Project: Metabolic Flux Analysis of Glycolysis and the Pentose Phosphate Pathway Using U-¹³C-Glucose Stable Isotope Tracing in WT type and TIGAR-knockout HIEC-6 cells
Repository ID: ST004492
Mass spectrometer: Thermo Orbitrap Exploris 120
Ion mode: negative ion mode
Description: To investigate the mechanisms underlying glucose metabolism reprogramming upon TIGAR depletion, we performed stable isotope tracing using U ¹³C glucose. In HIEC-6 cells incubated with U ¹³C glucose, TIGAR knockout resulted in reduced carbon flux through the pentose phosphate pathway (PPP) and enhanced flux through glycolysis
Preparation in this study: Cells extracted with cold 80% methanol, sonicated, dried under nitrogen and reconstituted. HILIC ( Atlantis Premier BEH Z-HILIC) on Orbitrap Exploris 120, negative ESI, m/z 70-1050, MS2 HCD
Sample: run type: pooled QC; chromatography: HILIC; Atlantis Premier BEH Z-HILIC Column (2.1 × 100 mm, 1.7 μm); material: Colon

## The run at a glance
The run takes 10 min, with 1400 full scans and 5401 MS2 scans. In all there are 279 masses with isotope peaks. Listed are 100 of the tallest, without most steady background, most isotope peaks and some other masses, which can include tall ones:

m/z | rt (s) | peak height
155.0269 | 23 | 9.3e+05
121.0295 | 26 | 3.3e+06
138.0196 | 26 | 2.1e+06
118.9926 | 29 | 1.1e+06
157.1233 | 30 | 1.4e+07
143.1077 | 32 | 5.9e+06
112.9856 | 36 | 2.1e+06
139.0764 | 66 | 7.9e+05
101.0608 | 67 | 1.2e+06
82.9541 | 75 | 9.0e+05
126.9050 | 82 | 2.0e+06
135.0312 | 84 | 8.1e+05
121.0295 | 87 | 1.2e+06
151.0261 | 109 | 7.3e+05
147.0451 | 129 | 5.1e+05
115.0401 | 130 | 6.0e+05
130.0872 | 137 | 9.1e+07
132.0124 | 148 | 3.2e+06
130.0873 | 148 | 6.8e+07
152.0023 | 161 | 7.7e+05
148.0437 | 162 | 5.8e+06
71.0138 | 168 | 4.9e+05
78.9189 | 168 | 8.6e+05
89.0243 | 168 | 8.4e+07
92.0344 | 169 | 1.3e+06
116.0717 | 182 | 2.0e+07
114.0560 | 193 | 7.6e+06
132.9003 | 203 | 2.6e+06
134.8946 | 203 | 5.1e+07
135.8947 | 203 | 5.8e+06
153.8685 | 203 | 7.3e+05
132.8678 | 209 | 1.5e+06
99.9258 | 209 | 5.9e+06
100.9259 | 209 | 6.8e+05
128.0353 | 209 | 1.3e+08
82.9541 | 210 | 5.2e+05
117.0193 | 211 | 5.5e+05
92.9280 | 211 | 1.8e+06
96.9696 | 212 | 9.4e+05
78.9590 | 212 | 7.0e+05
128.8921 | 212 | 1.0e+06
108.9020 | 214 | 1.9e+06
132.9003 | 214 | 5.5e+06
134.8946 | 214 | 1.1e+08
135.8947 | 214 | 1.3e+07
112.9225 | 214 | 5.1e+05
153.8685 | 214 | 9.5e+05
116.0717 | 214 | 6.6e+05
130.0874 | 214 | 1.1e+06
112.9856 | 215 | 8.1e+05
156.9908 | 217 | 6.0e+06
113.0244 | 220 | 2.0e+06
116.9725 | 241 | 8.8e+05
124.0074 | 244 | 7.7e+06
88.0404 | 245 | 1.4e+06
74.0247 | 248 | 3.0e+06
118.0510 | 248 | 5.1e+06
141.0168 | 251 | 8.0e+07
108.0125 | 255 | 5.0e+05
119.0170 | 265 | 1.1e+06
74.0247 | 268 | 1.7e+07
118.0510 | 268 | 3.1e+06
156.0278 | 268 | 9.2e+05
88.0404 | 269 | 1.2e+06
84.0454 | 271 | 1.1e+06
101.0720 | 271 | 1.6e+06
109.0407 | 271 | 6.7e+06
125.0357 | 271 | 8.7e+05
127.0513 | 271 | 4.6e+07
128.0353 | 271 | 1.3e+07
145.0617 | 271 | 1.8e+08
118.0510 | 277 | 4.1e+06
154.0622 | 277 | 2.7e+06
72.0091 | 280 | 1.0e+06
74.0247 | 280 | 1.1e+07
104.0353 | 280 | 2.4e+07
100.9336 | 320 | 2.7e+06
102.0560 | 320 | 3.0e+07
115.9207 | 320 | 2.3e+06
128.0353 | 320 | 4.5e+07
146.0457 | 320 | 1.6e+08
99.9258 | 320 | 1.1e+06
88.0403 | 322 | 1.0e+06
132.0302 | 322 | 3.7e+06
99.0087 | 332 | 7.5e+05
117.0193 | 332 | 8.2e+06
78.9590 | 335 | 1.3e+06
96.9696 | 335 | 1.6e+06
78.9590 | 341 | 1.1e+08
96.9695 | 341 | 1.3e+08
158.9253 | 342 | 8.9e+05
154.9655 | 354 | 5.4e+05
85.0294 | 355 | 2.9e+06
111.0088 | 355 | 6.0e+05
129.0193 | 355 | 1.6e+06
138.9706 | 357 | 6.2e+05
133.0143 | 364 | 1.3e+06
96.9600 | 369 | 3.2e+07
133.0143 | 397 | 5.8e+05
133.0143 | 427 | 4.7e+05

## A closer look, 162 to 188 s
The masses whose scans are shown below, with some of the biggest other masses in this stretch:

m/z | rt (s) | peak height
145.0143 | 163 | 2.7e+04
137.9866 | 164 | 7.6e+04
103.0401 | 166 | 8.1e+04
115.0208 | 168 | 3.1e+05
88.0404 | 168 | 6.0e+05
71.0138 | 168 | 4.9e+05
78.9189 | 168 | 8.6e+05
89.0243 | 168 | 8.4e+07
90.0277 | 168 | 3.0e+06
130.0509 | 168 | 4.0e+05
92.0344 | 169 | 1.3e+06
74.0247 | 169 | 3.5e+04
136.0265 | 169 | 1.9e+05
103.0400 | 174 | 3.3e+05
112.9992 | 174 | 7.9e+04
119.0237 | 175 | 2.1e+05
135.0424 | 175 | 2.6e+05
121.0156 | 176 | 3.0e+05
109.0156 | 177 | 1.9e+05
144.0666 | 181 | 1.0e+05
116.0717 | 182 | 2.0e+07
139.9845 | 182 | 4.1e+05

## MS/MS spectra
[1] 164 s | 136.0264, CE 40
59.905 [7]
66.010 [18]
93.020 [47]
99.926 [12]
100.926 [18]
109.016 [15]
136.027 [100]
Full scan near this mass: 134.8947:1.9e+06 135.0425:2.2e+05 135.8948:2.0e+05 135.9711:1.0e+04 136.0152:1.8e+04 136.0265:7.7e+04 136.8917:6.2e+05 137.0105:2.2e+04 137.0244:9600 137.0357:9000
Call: C4H2N5O-; most likely C4H3N5O as [M-H]-. No structure assigned.

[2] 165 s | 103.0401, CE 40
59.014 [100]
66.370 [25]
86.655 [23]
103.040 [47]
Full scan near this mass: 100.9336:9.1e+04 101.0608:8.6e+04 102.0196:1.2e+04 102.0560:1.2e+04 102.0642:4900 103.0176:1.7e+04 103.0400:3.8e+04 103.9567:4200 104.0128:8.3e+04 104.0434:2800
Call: Ion formula C4H7O3-; adduct and structure open. This scan alone may not settle the call.
Assigned peaks: 103.040 C4H7O3- precursor; 59.014 C2H3O2- loss of C2H4O

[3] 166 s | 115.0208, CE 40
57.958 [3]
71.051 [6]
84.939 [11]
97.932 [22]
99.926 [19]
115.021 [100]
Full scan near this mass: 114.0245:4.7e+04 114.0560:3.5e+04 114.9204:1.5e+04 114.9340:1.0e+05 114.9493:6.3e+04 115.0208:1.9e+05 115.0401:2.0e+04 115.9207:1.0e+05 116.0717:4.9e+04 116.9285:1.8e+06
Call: Reads as inorganic or metal-containing ion. The spectrum may be mixed.

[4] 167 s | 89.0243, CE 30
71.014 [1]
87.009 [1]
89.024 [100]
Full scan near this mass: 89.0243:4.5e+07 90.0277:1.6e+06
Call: C3H5O3-; most likely C3H6O3 as [M-H]-. No structure assigned. This scan alone may not settle the call.
Assigned peaks: 89.024 C3H5O3- precursor; 71.014 C3H3O2- loss of H2O

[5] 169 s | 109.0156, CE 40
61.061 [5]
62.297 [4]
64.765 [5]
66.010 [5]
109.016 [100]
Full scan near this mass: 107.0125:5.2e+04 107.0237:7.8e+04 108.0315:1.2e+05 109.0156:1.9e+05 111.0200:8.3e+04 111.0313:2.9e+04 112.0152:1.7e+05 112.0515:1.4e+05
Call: Ion formula C3HN4O-; adduct and structure open. This scan alone may not settle the call.

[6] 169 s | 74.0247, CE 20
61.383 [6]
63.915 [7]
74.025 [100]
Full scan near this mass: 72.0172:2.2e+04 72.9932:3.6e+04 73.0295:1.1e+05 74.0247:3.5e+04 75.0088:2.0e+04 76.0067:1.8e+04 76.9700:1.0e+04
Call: Ion formula C2H4NO2-; adduct and structure open. May be an in-source fragment.

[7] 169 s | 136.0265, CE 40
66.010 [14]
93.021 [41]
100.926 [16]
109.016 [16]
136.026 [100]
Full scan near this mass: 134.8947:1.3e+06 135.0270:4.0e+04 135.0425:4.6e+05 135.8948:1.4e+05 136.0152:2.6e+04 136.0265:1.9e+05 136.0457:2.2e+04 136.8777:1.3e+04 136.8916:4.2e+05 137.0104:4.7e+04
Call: C4H2N5O-; most likely C4H3N5O as [M-H]-. No structure assigned.

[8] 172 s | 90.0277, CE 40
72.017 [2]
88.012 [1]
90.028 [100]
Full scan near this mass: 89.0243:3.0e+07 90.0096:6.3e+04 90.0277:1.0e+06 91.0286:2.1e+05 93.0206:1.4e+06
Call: Tentative composition C3H5O3-. What was isolated is the M+1 isotope of that ion.

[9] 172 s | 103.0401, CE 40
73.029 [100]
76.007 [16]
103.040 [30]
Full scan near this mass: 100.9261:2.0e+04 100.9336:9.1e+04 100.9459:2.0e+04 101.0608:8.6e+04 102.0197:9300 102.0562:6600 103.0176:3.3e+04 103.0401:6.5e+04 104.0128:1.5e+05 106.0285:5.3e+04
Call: Ion formula C4H7O3-; adduct and structure open.
Assigned peaks: 103.040 C4H7O3- precursor; 73.029 C3H5O2- loss of CH2O

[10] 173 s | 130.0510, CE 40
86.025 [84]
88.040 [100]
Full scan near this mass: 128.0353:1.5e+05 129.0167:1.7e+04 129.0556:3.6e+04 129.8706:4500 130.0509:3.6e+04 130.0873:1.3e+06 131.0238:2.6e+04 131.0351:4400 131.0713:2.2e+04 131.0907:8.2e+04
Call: C5H8NO3-; most likely C5H9NO3 as [M-H]-. No structure assigned.
Assigned peaks: 88.040 C3H6NO2- loss of C2H2O; 86.025 C3H4NO2- loss of C2H4O
Candidates for C5H9NO3 [M-H]-, with the chance of each: N-Acetyl-beta-alanine, CC(=O)NCCC(=O)O: 0.08; O=C(C=CO)NCCO (in silico): 0.03; not listed: 0.89

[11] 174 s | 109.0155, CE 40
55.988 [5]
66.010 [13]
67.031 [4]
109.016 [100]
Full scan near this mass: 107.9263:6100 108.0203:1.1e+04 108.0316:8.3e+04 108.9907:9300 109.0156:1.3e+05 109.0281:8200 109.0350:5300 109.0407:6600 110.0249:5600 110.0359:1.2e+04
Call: C3HN4O-; most likely C3H2N4O as [M-H]-. No structure assigned.

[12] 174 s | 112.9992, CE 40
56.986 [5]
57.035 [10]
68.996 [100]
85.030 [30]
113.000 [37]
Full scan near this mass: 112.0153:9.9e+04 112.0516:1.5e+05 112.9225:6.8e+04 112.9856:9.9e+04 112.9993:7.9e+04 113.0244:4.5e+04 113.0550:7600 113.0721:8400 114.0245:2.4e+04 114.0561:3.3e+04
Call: Tentative composition C3HN2O3-. Some main peaks are unassigned, so the spectrum may be mixed. The spectrum may be mixed.

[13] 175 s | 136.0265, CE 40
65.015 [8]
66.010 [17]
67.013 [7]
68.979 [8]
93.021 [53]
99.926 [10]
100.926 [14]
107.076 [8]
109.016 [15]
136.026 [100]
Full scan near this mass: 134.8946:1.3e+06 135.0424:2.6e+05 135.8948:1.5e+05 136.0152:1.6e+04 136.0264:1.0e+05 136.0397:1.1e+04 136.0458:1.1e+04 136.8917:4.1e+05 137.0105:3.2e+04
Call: C4H2N5O-; most likely C4H3N5O as [M-H]-. No structure assigned.
Assigned peaks: 136.026 C4H2N5O- precursor; 65.015 C3HN2- loss of CHN3O

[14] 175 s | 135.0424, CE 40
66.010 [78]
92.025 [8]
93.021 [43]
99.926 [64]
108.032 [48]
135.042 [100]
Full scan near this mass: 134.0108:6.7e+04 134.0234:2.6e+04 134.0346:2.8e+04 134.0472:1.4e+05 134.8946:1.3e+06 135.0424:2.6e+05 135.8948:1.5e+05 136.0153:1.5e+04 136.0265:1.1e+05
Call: C4H3N6-; most likely C4H4N6 as [M-H]-. No structure assigned.
Candidates for C4H4N6 [M-H]-, with the chance of each: [1,2,4]triazolo[1,5-a][1,3,5]triazin-7-amine, Nc1ncnc2ncnn12: 0.05; 4,6-diamino-1,3,5-triazine-2-carbonitrile, N#Cc1nc(N)nc(N)n1: 0.05; N=c1nc2nc[nH]nc-2[nH]1 (in silico): 0.03; not listed: 0.87

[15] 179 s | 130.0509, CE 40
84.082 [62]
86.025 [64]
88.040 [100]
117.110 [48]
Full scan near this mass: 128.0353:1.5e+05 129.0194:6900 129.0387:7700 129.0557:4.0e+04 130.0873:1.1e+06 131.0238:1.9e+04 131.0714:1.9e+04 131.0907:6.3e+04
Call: Ion formula C5H8NO3-; adduct and structure open.
Assigned peaks: 88.040 C3H6NO2- loss of C2H2O; 86.025 C3H4NO2- loss of C2H4O

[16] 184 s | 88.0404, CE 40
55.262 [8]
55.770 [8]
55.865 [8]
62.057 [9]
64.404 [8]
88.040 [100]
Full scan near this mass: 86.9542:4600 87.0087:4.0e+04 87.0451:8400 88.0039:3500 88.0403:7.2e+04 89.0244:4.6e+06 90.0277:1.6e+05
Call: Tentative composition C3H6NO2-. May be an in-source fragment.

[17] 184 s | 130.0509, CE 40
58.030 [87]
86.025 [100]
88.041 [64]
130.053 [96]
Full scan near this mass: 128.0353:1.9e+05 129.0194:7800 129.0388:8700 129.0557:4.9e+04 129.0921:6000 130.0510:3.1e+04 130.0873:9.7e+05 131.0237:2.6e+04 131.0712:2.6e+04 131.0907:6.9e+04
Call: Ion formula C5H8NO3-; adduct and structure open.
Assigned peaks: 88.041 C3H6NO2- loss of C2H2O; 86.025 C3H4NO2- loss of C2H4O; 58.030 C2H4NO- loss of C3H4O2

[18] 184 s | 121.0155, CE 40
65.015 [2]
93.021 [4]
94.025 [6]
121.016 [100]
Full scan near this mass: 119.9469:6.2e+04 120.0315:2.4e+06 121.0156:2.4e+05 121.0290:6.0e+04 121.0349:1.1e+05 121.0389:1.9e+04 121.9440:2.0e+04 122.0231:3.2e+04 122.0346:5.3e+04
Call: Tentative composition C4HN4O-.
Assigned peaks: 121.016 C4HN4O- precursor; 65.015 C3HN2- loss of CN2O

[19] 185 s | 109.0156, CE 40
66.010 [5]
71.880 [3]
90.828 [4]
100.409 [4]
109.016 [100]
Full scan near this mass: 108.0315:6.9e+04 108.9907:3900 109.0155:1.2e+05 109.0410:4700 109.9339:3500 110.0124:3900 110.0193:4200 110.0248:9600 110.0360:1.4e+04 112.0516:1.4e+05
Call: Ion formula C3HN4O-; adduct and structure open. This scan alone may not settle the call.

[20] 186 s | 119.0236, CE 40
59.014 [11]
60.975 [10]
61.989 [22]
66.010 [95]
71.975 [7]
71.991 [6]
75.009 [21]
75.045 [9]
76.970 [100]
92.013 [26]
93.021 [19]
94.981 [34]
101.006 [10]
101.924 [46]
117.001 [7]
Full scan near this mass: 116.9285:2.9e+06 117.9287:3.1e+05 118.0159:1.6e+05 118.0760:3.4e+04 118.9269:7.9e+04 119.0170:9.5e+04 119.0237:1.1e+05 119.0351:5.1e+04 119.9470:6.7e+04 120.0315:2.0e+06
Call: By mass alone: 75.009 C2H3O3-, 59.014 C2H3O2-. The spectrum may be mixed.

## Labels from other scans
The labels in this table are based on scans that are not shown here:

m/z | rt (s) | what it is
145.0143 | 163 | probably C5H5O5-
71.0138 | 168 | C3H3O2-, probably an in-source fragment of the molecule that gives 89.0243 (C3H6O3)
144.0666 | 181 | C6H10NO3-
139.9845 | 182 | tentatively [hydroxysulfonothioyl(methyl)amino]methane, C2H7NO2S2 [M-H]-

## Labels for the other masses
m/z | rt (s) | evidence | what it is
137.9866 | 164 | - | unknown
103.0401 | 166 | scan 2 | probably C4H7O3-
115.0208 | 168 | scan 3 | probably an inorganic or metal-containing ion
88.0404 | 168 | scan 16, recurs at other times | tentatively C3H6NO2- (perhaps background, or a peak's tail)
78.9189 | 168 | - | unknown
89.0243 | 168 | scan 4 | probably C3H6O3 [M-H]-
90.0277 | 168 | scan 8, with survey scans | probably an isotope peak of 89.0243
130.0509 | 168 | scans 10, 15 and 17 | probably C5H9NO3 [M-H]-
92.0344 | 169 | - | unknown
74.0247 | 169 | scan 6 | probably C2H4NO2-
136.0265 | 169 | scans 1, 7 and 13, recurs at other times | probably C4H3N5O [M-H]- (perhaps background, or a peak's tail)
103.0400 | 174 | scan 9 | C4H7O3-
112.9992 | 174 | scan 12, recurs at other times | tentatively C3HN2O3- (the spectrum may be mixed) (perhaps background, or a peak's tail)
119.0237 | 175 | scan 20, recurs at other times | unknown (perhaps background, or a peak's tail)
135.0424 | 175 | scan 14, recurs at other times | probably C4H4N6 [M-H]- (perhaps background, or a peak's tail)
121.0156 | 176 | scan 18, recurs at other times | tentatively C4HN4O- (perhaps background, or a peak's tail)
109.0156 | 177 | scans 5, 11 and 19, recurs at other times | probably C3H2N4O [M-H]- (perhaps background, or a peak's tail)
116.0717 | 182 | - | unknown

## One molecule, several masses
- At 168 s, 2 masses probably come from one molecule, C3H6O3: 89.0243 [M-H]- and 71.0138 fragment.